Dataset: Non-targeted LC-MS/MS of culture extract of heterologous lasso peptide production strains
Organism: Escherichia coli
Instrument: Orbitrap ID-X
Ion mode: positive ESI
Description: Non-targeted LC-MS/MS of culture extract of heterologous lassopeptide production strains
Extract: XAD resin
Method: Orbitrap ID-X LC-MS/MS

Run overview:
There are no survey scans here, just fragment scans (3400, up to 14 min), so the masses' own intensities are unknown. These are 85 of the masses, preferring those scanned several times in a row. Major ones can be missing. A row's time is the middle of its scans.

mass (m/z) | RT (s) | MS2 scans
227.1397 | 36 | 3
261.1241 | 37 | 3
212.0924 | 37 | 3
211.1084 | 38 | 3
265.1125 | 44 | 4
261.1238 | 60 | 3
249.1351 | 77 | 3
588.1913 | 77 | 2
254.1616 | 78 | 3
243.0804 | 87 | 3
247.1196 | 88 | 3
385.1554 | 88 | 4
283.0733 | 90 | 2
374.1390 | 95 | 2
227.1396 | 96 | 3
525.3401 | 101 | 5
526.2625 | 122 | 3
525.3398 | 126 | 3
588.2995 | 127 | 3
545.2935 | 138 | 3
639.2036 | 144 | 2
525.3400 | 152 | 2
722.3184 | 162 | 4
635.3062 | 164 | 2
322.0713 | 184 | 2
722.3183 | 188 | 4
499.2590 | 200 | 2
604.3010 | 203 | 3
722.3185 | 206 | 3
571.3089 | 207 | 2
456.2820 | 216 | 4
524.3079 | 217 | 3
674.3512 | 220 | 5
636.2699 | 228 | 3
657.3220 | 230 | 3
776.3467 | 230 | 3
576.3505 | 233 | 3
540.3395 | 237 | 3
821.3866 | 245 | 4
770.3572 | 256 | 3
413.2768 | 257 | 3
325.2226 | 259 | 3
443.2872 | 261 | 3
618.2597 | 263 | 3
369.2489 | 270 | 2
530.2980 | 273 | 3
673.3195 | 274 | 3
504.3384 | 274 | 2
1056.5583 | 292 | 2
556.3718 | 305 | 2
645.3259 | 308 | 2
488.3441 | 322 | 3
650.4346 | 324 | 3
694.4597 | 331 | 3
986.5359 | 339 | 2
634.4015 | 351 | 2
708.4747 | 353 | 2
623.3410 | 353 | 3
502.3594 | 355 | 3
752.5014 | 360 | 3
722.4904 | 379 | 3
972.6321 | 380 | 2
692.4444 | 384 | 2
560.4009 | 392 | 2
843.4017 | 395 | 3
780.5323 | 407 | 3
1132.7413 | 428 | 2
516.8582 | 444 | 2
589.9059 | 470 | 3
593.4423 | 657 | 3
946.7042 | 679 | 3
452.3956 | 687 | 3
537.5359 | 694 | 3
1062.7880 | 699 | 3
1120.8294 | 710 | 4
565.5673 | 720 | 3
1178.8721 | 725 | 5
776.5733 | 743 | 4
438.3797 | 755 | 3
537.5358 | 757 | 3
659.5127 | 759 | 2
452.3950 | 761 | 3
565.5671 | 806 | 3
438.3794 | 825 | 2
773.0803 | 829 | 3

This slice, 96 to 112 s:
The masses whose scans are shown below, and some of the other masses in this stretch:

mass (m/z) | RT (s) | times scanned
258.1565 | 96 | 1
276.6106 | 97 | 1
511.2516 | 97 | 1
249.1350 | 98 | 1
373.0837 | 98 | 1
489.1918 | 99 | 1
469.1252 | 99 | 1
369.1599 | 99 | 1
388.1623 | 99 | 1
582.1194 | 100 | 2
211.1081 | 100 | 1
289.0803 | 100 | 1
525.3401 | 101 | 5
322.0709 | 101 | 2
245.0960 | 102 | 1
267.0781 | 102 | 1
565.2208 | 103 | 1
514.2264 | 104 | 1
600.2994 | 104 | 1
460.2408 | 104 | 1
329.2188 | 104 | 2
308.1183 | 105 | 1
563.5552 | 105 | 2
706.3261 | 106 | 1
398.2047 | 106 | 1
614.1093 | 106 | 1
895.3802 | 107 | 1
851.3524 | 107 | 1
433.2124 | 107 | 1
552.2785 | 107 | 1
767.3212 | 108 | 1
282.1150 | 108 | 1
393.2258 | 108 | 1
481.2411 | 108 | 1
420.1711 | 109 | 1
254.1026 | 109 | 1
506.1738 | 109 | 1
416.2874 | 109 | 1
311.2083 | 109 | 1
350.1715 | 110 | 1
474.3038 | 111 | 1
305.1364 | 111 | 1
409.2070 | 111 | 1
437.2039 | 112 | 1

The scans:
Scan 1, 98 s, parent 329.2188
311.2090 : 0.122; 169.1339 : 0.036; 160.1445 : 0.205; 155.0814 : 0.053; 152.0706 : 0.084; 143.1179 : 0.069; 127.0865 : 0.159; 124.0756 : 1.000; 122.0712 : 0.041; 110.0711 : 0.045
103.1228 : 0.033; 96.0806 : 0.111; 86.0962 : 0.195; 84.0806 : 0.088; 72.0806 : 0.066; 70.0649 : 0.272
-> Likely formula C15H28N4O4 ([M+H]+, ion C15H29N4O4+).

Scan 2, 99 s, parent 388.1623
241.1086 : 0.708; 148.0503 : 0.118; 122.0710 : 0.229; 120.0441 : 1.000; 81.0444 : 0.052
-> Fragments: 241.1086 C13H13N4O+, 122.0710 C6H8N3+, 120.0441 C7H6NO+. Likely Cc1ncc(CNc2ccc(C(=O)NC(CCC(=O)O)C(=O)O)cc2)c(N)n1 (C18H21N5O5, [M+H]+).
Ranked candidates for C18H21N5O5 [M+H]+:
  Cc1ncc(CNc2ccc(C(=O)NC(CCC(=O)O)C(=O)O)cc2)c(N)n1 (72%)
  something else (28%)

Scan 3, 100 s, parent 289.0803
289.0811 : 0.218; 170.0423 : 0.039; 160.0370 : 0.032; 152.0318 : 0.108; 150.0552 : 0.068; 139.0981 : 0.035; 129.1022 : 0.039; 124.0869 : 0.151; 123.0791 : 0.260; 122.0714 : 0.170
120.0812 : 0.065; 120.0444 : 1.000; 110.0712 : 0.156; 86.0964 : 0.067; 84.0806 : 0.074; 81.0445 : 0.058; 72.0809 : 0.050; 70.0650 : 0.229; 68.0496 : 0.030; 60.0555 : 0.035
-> Aminobenzoyl-glutamate, Nc1ccc(C(=O)NC(CCC(=O)O)C(=O)O)cc1 or a close isomer (C12H14N2O5, [M+Na]+). Likely class: Carboxylic acids and derivatives.
Ranked candidates for C12H14N2O5 [M+Na]+:
  Aminobenzoyl-glutamate, Nc1ccc(C(=O)NC(CCC(=O)O)C(=O)O)cc1 (47%)
  something else (53%)

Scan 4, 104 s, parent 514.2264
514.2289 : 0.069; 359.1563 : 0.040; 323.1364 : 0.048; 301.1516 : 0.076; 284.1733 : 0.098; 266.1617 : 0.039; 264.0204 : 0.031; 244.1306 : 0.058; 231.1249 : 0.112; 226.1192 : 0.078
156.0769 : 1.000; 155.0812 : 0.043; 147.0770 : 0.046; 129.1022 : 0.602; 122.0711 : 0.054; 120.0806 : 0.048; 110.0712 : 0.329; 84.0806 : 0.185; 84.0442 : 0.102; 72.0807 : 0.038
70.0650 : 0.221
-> Fragment formulas: 156.0769 C6H10N3O2+, 129.1022 C6H13N2O+. Likely formula C20H31N7O9 ([M+H]+, ion C20H32N7O9+). Likely class: Polypeptides.
Ranked candidates for C20H31N7O9 [M+H]+:
  NCCCCC(NC(=O)C(CC(=O)O)NC(=O)C(N)CC(=O)O)C(=O)NC(Cc1cnc[nH]1)C(=O)O (in silico) (10%)
  something else (90%)

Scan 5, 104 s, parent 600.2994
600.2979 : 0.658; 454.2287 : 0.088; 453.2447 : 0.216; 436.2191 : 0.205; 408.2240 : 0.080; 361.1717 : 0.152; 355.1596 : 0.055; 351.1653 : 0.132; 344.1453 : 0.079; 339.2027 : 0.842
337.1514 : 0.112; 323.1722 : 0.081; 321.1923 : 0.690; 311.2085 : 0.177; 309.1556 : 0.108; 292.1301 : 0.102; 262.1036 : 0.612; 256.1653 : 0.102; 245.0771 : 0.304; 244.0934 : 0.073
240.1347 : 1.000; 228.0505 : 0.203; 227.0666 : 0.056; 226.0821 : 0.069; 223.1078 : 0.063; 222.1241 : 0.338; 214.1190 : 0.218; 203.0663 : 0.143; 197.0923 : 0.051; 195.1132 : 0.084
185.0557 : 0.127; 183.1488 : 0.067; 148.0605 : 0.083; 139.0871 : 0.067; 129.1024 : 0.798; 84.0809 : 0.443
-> Fragments: 240.1347 C11H18N3O3+, 129.1024 C6H13N2O+. Likely formula C25H41N7O10 ([M+H]+, ion C25H42N7O10+). Likely class: Peptidomimetics.
Ranked candidates for C25H41N7O10 [M+H]+:
  CC(C)C(NC(=O)C(CCCCN)NC(=O)C1CCC(=O)N1)C(=O)NC(CC(N)=O)C(=O)NC(CCC(=O)O)C(=O)O (in silico) (13%)
  something else (87%)

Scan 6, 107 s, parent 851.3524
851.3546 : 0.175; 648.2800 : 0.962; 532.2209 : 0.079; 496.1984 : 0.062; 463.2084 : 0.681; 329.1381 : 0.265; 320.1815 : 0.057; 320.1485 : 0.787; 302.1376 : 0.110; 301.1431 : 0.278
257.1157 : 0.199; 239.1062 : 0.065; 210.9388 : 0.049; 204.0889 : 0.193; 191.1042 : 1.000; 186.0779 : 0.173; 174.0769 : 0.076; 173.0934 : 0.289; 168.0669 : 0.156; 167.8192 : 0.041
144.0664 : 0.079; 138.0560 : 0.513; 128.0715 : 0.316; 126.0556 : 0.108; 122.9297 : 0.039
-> Likely formula C34H54N6O19 ([M+H]+, ion C34H55N6O19+). Likely class: Carboxylic acids and derivatives.
Ranked candidates for C34H54N6O19 [M+H]+:
  (NAG)(anNAM)-Aem, CC(=O)NC1C(OC2C3COC(O3)C(NC(C)=O)C2OC(C)C(=O)NC(C)C(=O)NC(CCC(=O)NC(CCCC(N)C(=O)O)C(=O)O)C(=O)O)OC(CO)C(O)C1O (6%)
  CC(=O)NC1C(OC2C3COC(O3)C(NC(C)=O)C2OC(C)C(=O)NC(C)C(=O)NC(CCC(=O)O)C(=O)NC(CCCC(N)C(=O)O)C(=O)O)OC(CO)C(O)C1O (5%)
  something else (89%)

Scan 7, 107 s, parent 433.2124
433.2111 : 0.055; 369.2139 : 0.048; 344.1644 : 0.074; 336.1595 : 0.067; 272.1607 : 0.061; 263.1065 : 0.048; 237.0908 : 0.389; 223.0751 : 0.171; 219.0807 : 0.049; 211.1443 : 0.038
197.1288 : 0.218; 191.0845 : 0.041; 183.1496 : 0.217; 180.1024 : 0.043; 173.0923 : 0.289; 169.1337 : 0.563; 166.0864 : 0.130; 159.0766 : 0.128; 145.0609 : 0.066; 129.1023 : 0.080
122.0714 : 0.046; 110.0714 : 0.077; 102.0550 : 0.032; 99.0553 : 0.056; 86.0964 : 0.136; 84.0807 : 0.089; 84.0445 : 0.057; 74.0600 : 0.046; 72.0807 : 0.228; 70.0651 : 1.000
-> Fragment formulas: 197.1288 C10H17N2O2+, 183.1496 C10H19N2O+, 173.0923 C7H13N2O3+, 169.1337 C9H17N2O+, 72.0807 C4H10N+, 70.0651 C4H8N+. Likely formula C18H32N4O6S ([M+H]+, ion C18H33N4O6S+). Likely class: Polypeptides.

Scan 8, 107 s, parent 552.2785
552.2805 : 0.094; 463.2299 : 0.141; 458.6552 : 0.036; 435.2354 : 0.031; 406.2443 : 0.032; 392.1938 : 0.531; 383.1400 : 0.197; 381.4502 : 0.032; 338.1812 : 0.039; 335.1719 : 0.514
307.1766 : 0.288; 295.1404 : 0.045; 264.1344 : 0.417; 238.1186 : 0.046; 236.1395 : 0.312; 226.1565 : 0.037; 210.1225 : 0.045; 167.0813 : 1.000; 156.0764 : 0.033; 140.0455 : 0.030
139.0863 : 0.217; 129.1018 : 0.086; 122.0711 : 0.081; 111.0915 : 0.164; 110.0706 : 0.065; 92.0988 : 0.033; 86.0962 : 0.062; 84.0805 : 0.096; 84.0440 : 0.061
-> Best ion formula, uncertain: C24H38N7O8+. This ion alone may not settle the call.

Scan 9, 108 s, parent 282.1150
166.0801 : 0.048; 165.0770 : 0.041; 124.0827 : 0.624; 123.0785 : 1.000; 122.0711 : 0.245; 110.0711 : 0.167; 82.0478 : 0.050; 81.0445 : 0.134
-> By mass alone: 81.0445 C4H5N2+.

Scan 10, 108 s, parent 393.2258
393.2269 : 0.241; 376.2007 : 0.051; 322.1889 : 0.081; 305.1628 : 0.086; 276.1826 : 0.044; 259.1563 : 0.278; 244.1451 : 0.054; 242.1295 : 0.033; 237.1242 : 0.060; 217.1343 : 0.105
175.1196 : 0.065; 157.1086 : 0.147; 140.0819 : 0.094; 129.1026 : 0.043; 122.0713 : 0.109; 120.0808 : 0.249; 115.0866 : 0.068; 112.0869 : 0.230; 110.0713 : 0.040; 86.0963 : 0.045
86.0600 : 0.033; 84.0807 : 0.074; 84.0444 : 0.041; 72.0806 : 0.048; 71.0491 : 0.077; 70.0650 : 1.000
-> Likely CC(NC(=O)C(Cc1ccccc1)NC(=O)C(N)CCCN=C(N)N)C(=O)O or a close isomer (C18H28N6O4, [M+H]+).

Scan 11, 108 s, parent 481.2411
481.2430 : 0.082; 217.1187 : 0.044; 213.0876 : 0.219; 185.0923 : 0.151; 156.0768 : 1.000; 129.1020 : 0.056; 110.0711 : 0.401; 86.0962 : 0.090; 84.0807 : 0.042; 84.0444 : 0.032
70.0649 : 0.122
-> Fragment formulas: 156.0768 C6H10N3O2+, 110.0711 C5H8N3+. Best ion formula, uncertain: C21H33N6O7+.

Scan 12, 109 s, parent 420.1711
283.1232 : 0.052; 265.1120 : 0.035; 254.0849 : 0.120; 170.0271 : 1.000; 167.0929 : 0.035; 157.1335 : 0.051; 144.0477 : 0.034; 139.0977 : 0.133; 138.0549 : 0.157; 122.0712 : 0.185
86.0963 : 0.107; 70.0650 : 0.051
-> Best ion formula, uncertain: C19H26N5O4S+.
Ranked candidates for C19H25N5O4S [M+H]+:
  CC(=C(CCO)SCCNC(=O)c1ccco1)N(C=O)Cc1cnc(C)nc1N (in silico) (13%)
  something else (87%)

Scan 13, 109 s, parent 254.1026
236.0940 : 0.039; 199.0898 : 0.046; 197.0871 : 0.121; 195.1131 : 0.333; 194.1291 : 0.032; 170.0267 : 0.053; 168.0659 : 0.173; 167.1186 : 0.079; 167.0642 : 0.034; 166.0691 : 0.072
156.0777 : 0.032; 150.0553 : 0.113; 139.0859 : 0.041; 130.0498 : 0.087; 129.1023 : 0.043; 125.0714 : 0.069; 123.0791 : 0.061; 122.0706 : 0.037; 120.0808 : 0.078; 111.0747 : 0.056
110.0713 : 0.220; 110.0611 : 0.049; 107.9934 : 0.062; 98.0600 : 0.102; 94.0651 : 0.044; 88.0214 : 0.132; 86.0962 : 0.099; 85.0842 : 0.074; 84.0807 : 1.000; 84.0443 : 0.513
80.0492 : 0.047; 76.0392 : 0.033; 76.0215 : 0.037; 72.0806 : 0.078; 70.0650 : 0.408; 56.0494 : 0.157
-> Best ion formula, uncertain: C12H16NO5+.

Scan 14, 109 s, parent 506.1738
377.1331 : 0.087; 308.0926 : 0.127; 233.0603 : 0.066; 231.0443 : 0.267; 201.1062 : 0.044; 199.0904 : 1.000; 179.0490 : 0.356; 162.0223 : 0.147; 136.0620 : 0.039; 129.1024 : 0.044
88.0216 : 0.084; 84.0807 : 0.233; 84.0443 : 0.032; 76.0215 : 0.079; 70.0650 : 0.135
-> By mass alone: 84.0807 C5H10N+, 70.0650 C4H8N+.

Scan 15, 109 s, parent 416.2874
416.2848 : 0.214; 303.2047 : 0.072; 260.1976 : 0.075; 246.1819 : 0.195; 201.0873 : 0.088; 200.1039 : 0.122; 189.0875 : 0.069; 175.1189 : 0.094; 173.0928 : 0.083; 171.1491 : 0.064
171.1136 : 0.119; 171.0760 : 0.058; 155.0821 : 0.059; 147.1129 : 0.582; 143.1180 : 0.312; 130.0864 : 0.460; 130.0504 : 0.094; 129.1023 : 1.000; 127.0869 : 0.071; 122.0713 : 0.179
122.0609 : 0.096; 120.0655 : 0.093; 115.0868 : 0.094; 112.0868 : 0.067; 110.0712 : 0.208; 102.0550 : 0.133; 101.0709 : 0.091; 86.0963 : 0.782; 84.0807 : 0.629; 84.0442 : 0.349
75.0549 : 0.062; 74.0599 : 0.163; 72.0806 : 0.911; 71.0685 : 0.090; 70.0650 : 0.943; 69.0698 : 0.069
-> Assigned product ions: 129.1023 C6H13N2O+, 70.0650 C4H8N+. Likely formula C19H37N5O5 ([M+H]+, ion C19H38N5O5+). Likely class: Polypeptides.

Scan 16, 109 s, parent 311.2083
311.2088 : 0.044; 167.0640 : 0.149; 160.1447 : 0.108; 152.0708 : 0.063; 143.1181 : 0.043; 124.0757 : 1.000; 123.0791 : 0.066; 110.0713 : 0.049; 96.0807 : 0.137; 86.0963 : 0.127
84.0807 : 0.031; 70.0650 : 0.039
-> Comes out with scan 1, and the two masses fit one molecule, C15H28N4O4, as [M+H]+ there and [M+H-H2O]+ here. That would make the ion C15H27N4O3+.

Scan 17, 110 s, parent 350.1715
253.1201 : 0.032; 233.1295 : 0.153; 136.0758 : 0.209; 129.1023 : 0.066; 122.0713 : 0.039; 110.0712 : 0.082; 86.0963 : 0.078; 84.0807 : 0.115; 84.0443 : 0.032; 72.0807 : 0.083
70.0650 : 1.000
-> Tentatively Pro-Tyr-Ala, CC(NC(=O)C(Cc1ccc(O)cc1)NC(=O)C1CCCN1)C(=O)O or a related isomer (C17H23N3O5, [M+H]+).

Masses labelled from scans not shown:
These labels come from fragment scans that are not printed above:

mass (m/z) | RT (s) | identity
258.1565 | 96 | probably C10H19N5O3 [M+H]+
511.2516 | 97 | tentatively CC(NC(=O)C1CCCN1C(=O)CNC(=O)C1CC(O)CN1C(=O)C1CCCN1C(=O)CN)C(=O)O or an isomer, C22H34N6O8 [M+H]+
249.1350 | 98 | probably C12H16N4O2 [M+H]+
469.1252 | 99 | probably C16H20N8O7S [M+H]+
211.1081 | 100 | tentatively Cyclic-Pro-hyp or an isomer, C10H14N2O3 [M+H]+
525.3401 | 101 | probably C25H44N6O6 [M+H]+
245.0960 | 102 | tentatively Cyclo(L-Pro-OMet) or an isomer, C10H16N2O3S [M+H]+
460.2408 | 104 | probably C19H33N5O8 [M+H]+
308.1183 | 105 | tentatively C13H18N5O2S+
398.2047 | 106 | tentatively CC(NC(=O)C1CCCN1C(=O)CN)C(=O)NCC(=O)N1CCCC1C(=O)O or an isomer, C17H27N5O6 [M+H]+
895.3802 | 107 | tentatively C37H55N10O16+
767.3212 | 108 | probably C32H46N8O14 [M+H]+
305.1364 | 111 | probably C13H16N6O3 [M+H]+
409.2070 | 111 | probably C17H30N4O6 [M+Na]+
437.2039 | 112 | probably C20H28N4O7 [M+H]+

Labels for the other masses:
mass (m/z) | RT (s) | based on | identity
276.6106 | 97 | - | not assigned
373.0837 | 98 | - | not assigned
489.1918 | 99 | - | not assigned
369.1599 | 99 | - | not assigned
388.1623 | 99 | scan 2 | likely Cc1ncc(CNc2ccc(C(=O)NC(CCC(=O)O)C(=O)O)cc2)c(N)n1, C18H21N5O5 [M+H]+
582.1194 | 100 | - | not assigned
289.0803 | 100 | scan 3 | Aminobenzoyl-glutamate or an isomer, C12H14N2O5 [M+Na]+
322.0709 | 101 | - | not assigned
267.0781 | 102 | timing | probably [M+Na]+ of the molecule that gives 245.0960 (tentatively Cyclo(L-Pro-OMet) or an isomer)
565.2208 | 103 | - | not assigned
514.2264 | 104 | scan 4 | probably C20H31N7O9 [M+H]+
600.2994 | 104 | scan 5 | probably C25H41N7O10 [M+H]+
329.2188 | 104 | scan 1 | probably C15H28N4O4 [M+H]+
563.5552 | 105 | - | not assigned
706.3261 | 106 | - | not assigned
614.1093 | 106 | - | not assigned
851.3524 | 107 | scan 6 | probably C34H54N6O19 [M+H]+
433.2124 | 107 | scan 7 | probably C18H32N4O6S [M+H]+
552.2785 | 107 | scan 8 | tentatively C24H38N7O8+
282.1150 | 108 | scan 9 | not assigned
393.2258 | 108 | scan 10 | likely CC(NC(=O)C(Cc1ccccc1)NC(=O)C(N)CCCN=C(N)N)C(=O)O or an isomer, C18H28N6O4 [M+H]+
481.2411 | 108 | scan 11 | tentatively C21H33N6O7+
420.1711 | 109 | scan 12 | tentatively C19H26N5O4S+
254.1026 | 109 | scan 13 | tentatively C12H16NO5+
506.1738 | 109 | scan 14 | not assigned
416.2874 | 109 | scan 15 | probably C19H37N5O5 [M+H]+
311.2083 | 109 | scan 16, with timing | probably [M+H-H2O]+ of the molecule that gives 329.2188 (C15H28N4O4)
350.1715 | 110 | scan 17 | tentatively Pro-Tyr-Ala or an isomer, C17H23N3O5 [M+H]+
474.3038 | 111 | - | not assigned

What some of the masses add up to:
- At 102 s, 2 masses probably come from one molecule, tentatively Cyclo(L-Pro-OMet) or an isomer (C10H16N2O3S): 245.0960 [M+H]+ and 267.0781 [M+Na]+.
- At 104 s, 2 masses probably come from one molecule, C15H28N4O4: 329.2188 [M+H]+ and 311.2083 [M+H-H2O]+.